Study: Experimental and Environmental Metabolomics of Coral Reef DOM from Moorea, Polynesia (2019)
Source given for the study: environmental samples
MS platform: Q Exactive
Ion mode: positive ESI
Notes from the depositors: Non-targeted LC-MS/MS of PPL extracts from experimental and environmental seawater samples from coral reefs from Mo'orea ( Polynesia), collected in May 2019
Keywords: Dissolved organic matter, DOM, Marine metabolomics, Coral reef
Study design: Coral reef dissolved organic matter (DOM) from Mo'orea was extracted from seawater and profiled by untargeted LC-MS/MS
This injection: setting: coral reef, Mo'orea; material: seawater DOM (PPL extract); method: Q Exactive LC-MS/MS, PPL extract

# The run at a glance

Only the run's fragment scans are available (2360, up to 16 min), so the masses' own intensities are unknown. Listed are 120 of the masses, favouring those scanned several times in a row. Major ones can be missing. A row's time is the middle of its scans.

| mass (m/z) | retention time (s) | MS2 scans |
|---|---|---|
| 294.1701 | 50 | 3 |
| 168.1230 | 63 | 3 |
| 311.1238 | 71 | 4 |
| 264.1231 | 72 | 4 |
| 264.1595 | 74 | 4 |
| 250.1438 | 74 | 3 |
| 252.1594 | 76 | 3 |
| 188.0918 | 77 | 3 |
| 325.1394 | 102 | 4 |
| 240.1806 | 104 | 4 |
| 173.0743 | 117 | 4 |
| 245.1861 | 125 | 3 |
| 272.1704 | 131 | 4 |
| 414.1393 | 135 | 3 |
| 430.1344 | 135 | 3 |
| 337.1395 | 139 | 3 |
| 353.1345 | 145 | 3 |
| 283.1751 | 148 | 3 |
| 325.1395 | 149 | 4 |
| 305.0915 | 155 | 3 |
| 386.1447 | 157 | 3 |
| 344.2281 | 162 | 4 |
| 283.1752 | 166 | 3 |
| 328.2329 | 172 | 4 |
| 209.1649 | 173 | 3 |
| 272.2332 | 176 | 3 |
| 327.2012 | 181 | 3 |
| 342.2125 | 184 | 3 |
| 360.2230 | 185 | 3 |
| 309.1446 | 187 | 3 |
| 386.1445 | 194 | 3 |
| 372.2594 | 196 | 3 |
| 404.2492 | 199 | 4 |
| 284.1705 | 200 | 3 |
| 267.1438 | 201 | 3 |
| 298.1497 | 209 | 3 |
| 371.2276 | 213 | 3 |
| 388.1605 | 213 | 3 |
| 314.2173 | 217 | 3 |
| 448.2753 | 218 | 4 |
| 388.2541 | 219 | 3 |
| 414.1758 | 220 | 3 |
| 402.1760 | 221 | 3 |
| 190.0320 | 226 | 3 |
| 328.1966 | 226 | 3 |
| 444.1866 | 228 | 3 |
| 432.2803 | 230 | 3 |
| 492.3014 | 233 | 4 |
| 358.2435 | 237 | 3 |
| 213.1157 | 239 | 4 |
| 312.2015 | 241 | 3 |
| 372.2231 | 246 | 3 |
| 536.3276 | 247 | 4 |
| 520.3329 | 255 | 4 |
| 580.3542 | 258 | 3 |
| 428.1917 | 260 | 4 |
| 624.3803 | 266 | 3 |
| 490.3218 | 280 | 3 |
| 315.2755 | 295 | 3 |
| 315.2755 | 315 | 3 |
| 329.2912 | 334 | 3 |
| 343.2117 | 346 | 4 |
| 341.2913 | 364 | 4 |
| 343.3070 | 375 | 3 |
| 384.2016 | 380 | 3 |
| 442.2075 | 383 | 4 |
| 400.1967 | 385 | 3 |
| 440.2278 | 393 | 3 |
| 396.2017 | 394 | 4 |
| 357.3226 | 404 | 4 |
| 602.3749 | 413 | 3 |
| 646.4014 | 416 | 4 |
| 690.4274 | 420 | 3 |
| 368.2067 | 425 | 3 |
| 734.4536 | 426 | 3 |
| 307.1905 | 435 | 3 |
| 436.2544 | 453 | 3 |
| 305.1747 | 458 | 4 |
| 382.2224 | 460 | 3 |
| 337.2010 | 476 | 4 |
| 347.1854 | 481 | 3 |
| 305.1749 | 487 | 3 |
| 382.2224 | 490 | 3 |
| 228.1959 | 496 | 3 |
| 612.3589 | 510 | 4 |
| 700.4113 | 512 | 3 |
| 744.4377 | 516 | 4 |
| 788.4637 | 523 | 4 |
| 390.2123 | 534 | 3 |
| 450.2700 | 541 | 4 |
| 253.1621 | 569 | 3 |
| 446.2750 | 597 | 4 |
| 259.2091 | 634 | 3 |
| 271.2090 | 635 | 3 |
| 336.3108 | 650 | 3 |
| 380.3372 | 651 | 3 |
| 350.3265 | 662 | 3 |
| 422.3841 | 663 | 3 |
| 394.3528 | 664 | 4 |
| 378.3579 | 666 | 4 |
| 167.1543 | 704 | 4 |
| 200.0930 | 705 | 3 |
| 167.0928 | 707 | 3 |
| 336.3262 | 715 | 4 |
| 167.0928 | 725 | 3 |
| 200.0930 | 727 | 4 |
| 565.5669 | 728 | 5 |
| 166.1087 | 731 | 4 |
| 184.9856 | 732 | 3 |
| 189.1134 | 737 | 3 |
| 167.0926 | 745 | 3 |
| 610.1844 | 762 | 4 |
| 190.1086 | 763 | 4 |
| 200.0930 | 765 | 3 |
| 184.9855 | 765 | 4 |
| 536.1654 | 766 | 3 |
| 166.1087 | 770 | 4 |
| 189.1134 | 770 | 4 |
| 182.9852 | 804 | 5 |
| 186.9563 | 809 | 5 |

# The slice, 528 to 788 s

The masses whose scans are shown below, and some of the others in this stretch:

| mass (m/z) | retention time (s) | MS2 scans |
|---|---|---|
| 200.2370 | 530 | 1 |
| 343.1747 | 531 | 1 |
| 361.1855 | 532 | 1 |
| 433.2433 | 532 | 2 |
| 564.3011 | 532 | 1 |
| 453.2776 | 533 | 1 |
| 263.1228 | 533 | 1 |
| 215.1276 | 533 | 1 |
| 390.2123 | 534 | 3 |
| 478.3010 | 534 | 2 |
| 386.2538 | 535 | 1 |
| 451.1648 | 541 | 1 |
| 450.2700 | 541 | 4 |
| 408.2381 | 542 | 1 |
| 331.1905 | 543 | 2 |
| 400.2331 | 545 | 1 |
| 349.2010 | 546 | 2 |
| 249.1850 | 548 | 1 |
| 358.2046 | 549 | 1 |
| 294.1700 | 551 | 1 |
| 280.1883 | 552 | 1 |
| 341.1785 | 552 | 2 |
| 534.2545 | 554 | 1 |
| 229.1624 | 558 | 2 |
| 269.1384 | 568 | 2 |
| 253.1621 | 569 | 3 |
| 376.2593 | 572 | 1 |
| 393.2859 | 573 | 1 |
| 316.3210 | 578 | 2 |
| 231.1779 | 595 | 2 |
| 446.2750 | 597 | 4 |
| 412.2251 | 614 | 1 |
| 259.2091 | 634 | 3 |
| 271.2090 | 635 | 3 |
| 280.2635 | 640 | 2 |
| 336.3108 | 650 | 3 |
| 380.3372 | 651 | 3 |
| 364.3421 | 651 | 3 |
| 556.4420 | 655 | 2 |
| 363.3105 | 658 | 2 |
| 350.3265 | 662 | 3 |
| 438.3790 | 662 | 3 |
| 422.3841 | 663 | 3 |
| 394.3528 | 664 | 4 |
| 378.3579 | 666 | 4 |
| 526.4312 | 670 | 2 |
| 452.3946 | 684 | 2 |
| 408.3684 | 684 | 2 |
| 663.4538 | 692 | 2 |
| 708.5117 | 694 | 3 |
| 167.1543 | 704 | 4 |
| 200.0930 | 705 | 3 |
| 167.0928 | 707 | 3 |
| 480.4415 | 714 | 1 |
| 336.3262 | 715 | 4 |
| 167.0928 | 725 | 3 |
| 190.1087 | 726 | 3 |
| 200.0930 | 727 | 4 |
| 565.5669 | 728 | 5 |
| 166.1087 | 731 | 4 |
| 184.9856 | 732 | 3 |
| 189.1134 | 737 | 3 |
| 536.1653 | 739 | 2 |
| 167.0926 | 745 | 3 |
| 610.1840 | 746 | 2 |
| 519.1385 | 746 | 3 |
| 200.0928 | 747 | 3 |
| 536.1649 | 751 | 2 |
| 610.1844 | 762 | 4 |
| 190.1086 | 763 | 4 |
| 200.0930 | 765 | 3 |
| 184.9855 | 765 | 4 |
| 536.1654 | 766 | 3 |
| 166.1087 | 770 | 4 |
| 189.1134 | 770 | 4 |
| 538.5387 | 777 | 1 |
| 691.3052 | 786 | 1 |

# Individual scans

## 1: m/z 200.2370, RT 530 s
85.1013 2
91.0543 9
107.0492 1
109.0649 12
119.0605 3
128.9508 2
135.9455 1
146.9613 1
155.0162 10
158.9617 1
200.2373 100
Tentative composition C13H30N+.

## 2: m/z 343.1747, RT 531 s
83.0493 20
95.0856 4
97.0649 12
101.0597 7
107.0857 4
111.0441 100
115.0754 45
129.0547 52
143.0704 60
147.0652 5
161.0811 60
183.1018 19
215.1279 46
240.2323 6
Ion formula C17H27O7+; adduct and structure open. Estimated probability 0.98.
Assigned peaks: 215.1279 C11H19O4+; 183.1018 C10H15O3+; 161.0811 C7H13O4+; 147.0652 C6H11O4+; 143.0704 C7H11O3+; 129.0547 C6H9O3+; 115.0754 C6H11O2+; 111.0441 C6H7O2+; 107.0857 C8H11+; 101.0597 C5H9O2+; 97.0649 C6H9O+; 95.0856 C7H11+; 83.0493 C5H7O+

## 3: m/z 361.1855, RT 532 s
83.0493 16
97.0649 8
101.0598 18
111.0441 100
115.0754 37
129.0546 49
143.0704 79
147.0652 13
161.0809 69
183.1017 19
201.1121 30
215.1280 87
Ion formula C17H29O8+; adduct and structure open. Estimated probability 1.00.
Assigned peaks: 215.1280 C11H19O4+; 201.1121 C10H17O4+; 183.1017 C10H15O3+; 161.0809 C7H13O4+; 147.0652 C6H11O4+; 143.0704 C7H11O3+; 129.0546 C6H9O3+; 115.0754 C6H11O2+; 111.0441 C6H7O2+; 101.0598 C5H9O2+; 97.0649 C6H9O+; 83.0493 C5H7O+

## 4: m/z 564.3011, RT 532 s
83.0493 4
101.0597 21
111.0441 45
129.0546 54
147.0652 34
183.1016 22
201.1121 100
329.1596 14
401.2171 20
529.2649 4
Likely formula C26H42O12 ([M+NH4]+, ion C26H46NO12+). Estimated probability 0.98.
Assigned peaks: 529.2649 C26H41O11+ (H2O + NH3 lost); 401.2171 C20H33O8+; 329.1596 C16H25O7+; 201.1121 C10H17O4+; 183.1016 C10H15O3+; 147.0652 C6H11O4+; 129.0546 C6H9O3+; 111.0441 C6H7O2+; 101.0597 C5H9O2+; 83.0493 C5H7O+
Structure candidates for C26H42O12 [M+NH4]+, most likely first: O=C(O)CCCCC(=O)OCCCCOC(=O)CCCCC(=O)OCCCCOC(=O)CCCCC(=O)O (in silico) (0.18); none of these (0.82)

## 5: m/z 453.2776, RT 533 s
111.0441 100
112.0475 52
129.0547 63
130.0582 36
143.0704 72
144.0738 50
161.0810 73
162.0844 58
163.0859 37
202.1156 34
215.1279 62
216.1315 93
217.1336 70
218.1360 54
Fragments with one fitting formula: 161.0810 C7H13O4+, 143.0704 C7H11O3+, 129.0547 C6H9O3+, 111.0441 C6H7O2+.

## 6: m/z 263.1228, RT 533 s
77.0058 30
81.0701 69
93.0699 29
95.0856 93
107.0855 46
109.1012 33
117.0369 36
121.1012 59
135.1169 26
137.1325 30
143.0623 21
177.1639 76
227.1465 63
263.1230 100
Tentative composition C13H24ClOS+. Estimated probability 0.53.
Assigned peaks: 263.1230 C13H24ClOS+ (precursor); 227.1465 C13H23OS+ (HCl lost); 177.1639 C13H21+; 143.0623 C8H12Cl+; 137.1325 C10H17+; 135.1169 C10H15+; 121.1012 C9H13+; 117.0369 C5H9OS+; 109.1012 C8H13+; 107.0855 C8H11+; 95.0856 C7H11+; 93.0699 C7H9+; 81.0701 C6H9+; 77.0058 C2H5OS+

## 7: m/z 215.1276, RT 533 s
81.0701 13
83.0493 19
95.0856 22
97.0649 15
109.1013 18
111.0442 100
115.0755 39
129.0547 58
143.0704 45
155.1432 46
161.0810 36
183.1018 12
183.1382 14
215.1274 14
Ion formula C11H19O4+; adduct and structure open. Possibly formed in the source. Estimated probability 1.00.
Assigned peaks: 215.1274 C11H19O4+ (precursor); 183.1018 C10H15O3+ (CH4O lost); 161.0810 C7H13O4+ (C4H6 lost); 143.0704 C7H11O3+ (C4H8O lost); 129.0547 C6H9O3+ (C5H10O lost); 115.0755 C6H11O2+; 111.0442 C6H7O2+; 109.1013 C8H13+; 97.0649 C6H9O+; 95.0856 C7H11+; 83.0493 C5H7O+; 81.0701 C6H9+

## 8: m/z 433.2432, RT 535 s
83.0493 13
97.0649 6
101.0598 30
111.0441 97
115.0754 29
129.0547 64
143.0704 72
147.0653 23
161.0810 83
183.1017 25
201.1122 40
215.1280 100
Likely formula C21H36O9 ([M+H]+, ion C21H37O9+). Estimated probability 0.75.
Assigned peaks: 215.1280 C11H19O4+; 201.1122 C10H17O4+; 183.1017 C10H15O3+; 161.0810 C7H13O4+; 147.0653 C6H11O4+; 143.0704 C7H11O3+; 129.0547 C6H9O3+; 115.0754 C6H11O2+; 111.0441 C6H7O2+; 101.0598 C5H9O2+; 97.0649 C6H9O+; 83.0493 C5H7O+

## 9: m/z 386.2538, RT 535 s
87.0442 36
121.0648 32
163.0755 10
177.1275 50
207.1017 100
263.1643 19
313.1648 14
Likely Cc1cc(CCC(=O)OCCOCCOCCO)cc(C(C)(C)C)c1O (C20H32O6, [M+NH4]+). Estimated probability 0.80.
Assigned peaks: 313.1648 C16H25O6+ (C4H11N lost); 207.1017 C12H15O3+; 177.1275 C12H17O+; 163.0755 C10H11O2+; 121.0648 C8H9O+; 87.0442 C4H7O2+
Structure candidates for C20H32O6 [M+NH4]+, most likely first: Cc1cc(CCC(=O)OCCOCCOCCO)cc(C(C)(C)C)c1O (0.80); none of these (0.20)

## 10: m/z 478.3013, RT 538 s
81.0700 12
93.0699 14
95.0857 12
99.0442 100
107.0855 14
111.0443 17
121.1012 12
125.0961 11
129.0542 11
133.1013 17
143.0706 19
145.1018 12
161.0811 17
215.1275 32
Tentative composition C23H44NO9+. Estimated probability 0.56.
Assigned peaks: 215.1275 C11H19O4+; 161.0811 C7H13O4+; 145.1018 C11H13+; 143.0706 C7H11O3+; 133.1013 C10H13+; 129.0542 C6H9O3+; 125.0961 C8H13O+; 121.1012 C9H13+; 111.0443 C6H7O2+; 107.0855 C8H11+; 99.0442 C5H7O2+; 95.0857 C7H11+; 93.0699 C7H9+; 81.0700 C6H9+

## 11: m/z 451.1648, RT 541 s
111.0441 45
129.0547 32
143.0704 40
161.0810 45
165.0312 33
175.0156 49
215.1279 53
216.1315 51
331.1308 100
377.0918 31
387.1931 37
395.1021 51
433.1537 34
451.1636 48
Losses from the precursor: H2O to 433.1537, C4H8 to 395.1021. Fragments with one fitting formula: 161.0810 C7H13O4+, 143.0704 C7H11O3+, 129.0547 C6H9O3+, 111.0441 C6H7O2+.

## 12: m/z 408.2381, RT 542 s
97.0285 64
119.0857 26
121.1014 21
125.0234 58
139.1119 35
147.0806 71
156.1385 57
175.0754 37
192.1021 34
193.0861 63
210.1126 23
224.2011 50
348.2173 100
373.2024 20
Ion formula C22H34NO6+; adduct and structure open. Estimated probability 1.00.
Assigned peaks: 348.2173 C20H30NO4+ (C2H4O2 lost); 224.2011 C14H26NO+; 210.1126 C11H16NO3+; 193.0861 C11H13O3+; 192.1021 C11H14NO2+; 175.0754 C11H11O2+; 156.1385 C9H18NO+; 147.0806 C10H11O+; 139.1119 C9H15O+; 125.0234 C6H5O3+; 121.1014 C9H13+; 119.0857 C9H11+; 97.0285 C5H5O2+

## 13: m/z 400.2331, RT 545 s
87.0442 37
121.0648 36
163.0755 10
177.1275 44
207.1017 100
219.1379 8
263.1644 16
Likely formula C20H30O7 ([M+NH4]+, ion C20H34NO7+). Estimated probability 0.76.
Assigned peaks: 263.1644 C16H23O3+; 219.1379 C14H19O2+; 207.1017 C12H15O3+; 177.1275 C12H17O+; 163.0755 C10H11O2+; 121.0648 C8H9O+; 87.0442 C4H7O2+
Structure candidates for C20H30O7 [M+NH4]+, most likely first: Cc1cc(CCC(=O)OCCOCCOCC(=O)O)cc(C(C)(C)C)c1O (in silico) (0.10); none of these (0.90)

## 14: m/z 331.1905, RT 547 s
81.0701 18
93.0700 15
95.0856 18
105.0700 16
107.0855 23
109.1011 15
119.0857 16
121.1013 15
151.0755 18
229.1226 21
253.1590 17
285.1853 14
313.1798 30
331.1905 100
Ion formula C20H27O4+; adduct and structure open. Estimated probability 1.00.
Assigned peaks: 331.1905 C20H27O4+ (precursor); 313.1798 C20H25O3+ (H2O lost); 285.1853 C19H25O2+ (CH2O2 lost); 253.1590 C18H21O+ (C2H6O3 lost); 229.1226 C15H17O2+; 151.0755 C9H11O2+; 121.1013 C9H13+; 119.0857 C9H11+; 109.1011 C8H13+; 107.0855 C8H11+; 105.0700 C8H9+; 95.0856 C7H11+; 93.0700 C7H9+; 81.0701 C6H9+

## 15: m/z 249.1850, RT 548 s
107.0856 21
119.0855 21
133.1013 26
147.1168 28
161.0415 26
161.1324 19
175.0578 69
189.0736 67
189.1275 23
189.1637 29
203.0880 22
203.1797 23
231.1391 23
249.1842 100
Ion formula C16H25O2+; adduct and structure open. Estimated probability 1.00.
Assigned peaks: 249.1842 C16H25O2+ (precursor); 203.1797 C15H23+ (CH2O2 lost); 189.1637 C14H21+ (C2H4O2 lost); 189.1275 C13H17O+ (C3H8O lost); 161.1324 C12H17+ (C4H8O2 lost); 147.1168 C11H15+; 133.1013 C10H13+; 119.0855 C9H11+; 107.0856 C8H11+

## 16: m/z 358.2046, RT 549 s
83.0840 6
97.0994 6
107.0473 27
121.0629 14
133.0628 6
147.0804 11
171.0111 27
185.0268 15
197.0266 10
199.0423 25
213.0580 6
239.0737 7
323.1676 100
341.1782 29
Likely formula C18H28O4S ([M+NH4]+, ion C18H32NO4S+). Estimated probability 0.93.
Assigned peaks: 341.1782 C18H29O4S+ (NH3 lost); 323.1676 C18H27O3S+ (H2O + NH3 lost); 213.0580 C10H13O3S+; 199.0423 C9H11O3S+; 185.0268 C8H9O3S+; 171.0111 C7H7O3S+; 147.0804 C10H11O+

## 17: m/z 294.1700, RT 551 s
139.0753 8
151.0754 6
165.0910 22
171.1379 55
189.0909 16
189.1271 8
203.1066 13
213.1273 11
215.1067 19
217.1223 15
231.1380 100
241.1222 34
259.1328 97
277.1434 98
Likely formula C16H20O4 ([M+NH4]+, ion C16H24NO4+). Estimated probability 0.99.
Assigned peaks: 277.1434 C16H21O4+ (NH3 lost); 259.1328 C16H19O3+ (H2O + NH3 lost); 241.1222 C16H17O2+ (2 H2O + NH3 lost); 231.1380 C15H19O2+ (CH5NO2 lost); 217.1223 C14H17O2+ (C2H7NO2 lost); 215.1067 C14H15O2+; 213.1273 C15H17O+; 203.1066 C13H15O2+ (C3H9NO2 lost); 189.1271 C13H17O+; 189.0909 C12H13O2+; 171.1379 C10H19O2+; 165.0910 C10H13O2+; 151.0754 C9H11O2+; 139.0753 C8H11O2+
Structure candidates for C16H20O4 [M+NH4]+, most likely first: CC1=C(C)C(=O)C(CCC2(C)CCC(=O)O2)=C(C)C1=O (0.24); CC(=CCC1=C(C)C(=O)C(C)=C(C)C1=O)CCC(=O)O (0.16); none of these (0.60)

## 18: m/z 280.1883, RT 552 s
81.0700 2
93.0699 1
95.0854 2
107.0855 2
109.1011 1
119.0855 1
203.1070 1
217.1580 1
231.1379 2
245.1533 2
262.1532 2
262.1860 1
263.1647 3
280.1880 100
Ion formula C14H27NNaO3+; adduct and structure open. This ion alone may not settle the call. Estimated probability 0.98.
Assigned peaks: 280.1880 C14H27NNaO3+ (precursor); 119.0855 C9H11+; 109.1011 C8H13+; 107.0855 C8H11+; 95.0854 C7H11+; 93.0699 C7H9+; 81.0700 C6H9+

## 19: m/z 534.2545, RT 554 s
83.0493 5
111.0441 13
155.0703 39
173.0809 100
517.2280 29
Likely formula C24H36O12 ([M+NH4]+, ion C24H40NO12+). Estimated probability 0.93.
Assigned peaks: 517.2280 C24H37O12+ (NH3 lost); 173.0809 C8H13O4+; 155.0703 C8H11O3+; 111.0441 C6H7O2+; 83.0493 C5H7O+
Structure candidates for C24H36O12 [M+NH4]+, most likely first: O=C1CCCCC(=O)OCCOC(=O)CCCCC(=O)OCCOC(=O)CCCCC(=O)OCCO1 (in silico) (0.22); none of these (0.78)

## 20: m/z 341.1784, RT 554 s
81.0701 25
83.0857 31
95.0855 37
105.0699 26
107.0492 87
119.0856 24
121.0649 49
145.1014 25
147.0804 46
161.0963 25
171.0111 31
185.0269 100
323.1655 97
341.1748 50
Elutes with scan 16, and together they fit one molecule, C18H28O4S, as [M+NH4]+ there and [M+H]+ here. Without that clue: Fragments with one fitting formula: 145.1014 C11H13+, 121.0649 C8H9O+, 119.0856 C9H11+, 107.0492 C7H7O+, 105.0699 C8H9+, 95.0855 C7H11+, 83.0857 C6H11+, 81.0701 C6H9+.

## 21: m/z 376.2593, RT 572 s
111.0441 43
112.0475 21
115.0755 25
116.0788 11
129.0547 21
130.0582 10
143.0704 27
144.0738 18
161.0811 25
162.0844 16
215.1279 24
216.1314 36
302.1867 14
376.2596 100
Likely formula C21H33N3O3 ([M+H]+, ion C21H34N3O3+).

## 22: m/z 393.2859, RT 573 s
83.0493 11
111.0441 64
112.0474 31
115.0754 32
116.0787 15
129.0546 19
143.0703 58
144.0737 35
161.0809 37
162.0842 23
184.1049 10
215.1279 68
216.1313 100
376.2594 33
Comes out with scan 21, and the two masses fit one molecule, C21H33N3O3, as [M+H]+ there and [M+NH4]+ here. The ion is then C21H37N4O3+.

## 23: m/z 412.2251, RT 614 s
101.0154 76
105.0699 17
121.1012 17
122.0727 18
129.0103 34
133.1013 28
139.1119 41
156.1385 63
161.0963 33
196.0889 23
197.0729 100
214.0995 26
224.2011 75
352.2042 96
Tentatively CC(=O)OC(CC=CCl)C(C)C(=O)C=CCCNC(=O)CCC=CC(C)(C)C or a related isomer (C22H34ClNO4, [M+H]+). Estimated probability 0.50.
Assigned peaks: 352.2042 C20H31ClNO2+ (C2H4O2 lost); 224.2011 C14H26NO+; 214.0995 C11H17ClNO+; 197.0729 C11H14ClO+; 196.0889 C11H15ClN+; 161.0963 C11H13O+; 156.1385 C9H18NO+; 139.1119 C9H15O+; 133.1013 C10H13+; 129.0103 C6H6ClO+; 122.0727 C5H13ClN+; 121.1012 C9H13+; 105.0699 C8H9+; 101.0154 C5H6Cl+
Structure candidates for C22H34ClNO4 [M+H]+, most likely first: CC(=O)OC(CC=CCl)C(C)C(=O)C=CCCNC(=O)CCC=CC(C)(C)C (0.23); none of these (0.77)

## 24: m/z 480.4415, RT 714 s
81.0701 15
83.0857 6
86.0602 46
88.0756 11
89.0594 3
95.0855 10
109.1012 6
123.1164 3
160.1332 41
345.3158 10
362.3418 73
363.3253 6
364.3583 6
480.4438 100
Tentative composition C30H58NO3+. Estimated probability 0.53.
Assigned peaks: 480.4438 C30H58NO3+ (precursor); 364.3583 C24H46NO+; 363.3253 C24H43O2+; 362.3418 C24H44NO+; 160.1332 C8H18NO2+; 123.1164 C9H15+; 109.1012 C8H13+; 95.0855 C7H11+; 88.0756 C4H10NO+; 86.0602 C4H8NO+; 83.0857 C6H11+; 81.0701 C6H9+

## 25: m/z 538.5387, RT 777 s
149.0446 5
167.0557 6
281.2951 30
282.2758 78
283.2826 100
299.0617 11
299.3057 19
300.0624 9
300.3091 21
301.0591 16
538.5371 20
Ion formula C34H69N2O2+; adduct and structure open. What was isolated is the M+1 isotope of that ion.

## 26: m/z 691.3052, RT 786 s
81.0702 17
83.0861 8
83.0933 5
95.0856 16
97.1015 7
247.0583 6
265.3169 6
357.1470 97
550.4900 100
Fragments with one fitting formula: 97.1015 C7H13+, 95.0856 C7H11+, 81.0702 C6H9+.

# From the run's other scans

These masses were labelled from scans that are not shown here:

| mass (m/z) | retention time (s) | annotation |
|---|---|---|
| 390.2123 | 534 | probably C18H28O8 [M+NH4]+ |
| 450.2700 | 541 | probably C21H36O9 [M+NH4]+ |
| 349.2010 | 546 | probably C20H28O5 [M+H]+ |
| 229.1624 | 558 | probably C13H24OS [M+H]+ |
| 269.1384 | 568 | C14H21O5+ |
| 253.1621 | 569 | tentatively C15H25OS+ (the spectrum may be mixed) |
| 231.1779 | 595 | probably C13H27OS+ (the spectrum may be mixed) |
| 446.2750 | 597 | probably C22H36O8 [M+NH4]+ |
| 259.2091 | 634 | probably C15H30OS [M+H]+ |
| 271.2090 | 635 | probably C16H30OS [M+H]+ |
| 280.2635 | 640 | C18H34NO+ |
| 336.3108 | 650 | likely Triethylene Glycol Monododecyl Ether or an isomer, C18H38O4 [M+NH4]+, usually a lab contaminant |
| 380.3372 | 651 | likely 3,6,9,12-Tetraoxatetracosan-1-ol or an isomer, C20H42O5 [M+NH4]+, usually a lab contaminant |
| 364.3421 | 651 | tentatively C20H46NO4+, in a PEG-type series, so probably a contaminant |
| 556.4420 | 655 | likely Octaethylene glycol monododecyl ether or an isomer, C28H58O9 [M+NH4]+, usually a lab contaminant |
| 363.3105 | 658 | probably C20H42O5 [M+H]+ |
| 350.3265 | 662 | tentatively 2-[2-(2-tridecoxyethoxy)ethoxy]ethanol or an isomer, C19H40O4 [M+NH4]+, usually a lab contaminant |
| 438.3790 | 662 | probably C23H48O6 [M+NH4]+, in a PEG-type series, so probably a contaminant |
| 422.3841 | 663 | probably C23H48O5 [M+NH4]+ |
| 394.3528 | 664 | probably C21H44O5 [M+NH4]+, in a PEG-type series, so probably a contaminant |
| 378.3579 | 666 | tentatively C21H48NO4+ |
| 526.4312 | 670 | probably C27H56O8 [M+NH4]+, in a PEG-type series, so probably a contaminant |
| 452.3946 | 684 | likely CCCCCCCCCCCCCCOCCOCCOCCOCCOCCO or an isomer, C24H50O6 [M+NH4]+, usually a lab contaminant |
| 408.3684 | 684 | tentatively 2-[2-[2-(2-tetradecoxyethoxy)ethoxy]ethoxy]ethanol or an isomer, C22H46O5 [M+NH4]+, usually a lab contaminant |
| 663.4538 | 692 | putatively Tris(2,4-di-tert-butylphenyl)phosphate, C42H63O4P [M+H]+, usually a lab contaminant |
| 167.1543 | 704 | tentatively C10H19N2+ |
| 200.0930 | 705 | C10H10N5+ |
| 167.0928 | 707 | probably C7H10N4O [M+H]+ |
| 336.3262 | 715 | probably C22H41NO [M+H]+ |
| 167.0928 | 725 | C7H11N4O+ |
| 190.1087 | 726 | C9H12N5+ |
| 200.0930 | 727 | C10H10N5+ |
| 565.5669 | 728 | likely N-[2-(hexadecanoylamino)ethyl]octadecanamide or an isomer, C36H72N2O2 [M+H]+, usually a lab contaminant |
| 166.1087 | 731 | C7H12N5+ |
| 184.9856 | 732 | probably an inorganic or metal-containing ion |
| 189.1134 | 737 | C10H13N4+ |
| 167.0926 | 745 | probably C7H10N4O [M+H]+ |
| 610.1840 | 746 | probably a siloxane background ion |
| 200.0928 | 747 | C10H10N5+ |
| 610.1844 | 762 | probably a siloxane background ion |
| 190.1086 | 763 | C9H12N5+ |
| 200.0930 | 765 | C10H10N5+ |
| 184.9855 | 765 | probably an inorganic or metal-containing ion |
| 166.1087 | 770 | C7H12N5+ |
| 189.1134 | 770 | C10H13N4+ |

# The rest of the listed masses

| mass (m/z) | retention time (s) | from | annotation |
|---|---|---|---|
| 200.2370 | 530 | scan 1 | tentatively C13H30N+ |
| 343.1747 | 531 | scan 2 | C17H27O7+ |
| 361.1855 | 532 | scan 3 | C17H29O8+ |
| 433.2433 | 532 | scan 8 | probably C21H36O9 [M+H]+ |
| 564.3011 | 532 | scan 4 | probably C26H42O12 [M+NH4]+ |
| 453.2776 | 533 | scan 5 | unknown |
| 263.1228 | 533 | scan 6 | tentatively C13H24ClOS+ |
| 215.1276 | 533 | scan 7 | C11H19O4+ |
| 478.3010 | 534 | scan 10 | tentatively C23H44NO9+ |
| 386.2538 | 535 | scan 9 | likely Cc1cc(CCC(=O)OCCOCCOCCO)cc(C(C)(C)C)c1O, C20H32O6 [M+NH4]+, usually a lab contaminant |
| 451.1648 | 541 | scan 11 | unknown |
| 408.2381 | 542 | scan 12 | C22H34NO6+ |
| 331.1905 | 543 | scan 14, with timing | probably [M+H-H2O]+ of the molecule that gives 349.2010 (C20H28O5) |
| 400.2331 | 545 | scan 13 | probably C20H30O7 [M+NH4]+ |
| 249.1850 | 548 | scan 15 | C16H25O2+ |
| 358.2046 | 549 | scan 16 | probably C18H28O4S [M+NH4]+ |
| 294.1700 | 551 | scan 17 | probably C16H20O4 [M+NH4]+ |
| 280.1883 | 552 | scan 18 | probably C14H27NNaO3+ |
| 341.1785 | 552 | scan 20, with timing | probably [M+H]+ of the molecule that gives 358.2046 (C18H28O4S) |
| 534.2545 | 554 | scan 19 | probably C24H36O12 [M+NH4]+ |
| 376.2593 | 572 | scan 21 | probably C21H33N3O3 [M+H]+ |
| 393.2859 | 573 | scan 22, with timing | probably [M+NH4]+ of the molecule that gives 376.2593 (C21H33N3O3) |
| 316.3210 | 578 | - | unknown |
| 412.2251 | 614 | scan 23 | tentatively CC(=O)OC(CC=CCl)C(C)C(=O)C=CCCNC(=O)CCC=CC(C)(C)C or an isomer, C22H34ClNO4 [M+H]+ |
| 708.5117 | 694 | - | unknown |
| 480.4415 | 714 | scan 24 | tentatively C30H58NO3+ |
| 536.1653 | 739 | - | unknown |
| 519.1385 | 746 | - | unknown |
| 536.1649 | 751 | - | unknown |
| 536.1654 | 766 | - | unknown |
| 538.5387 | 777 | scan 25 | perhaps an isotope peak of C34H69N2O2+ |
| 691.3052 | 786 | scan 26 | unknown |

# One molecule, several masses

- At 546 s, 2 masses probably come from one molecule, C20H28O5: 349.2010 [M+H]+ and 331.1905 [M+H-H2O]+.
- At 549 s, 2 masses probably come from one molecule, C18H28O4S: 358.2046 [M+NH4]+ and 341.1785 [M+H]+.
- At 572 s, 2 masses probably come from one molecule, C21H33N3O3: 376.2593 [M+H]+ and 393.2859 [M+NH4]+.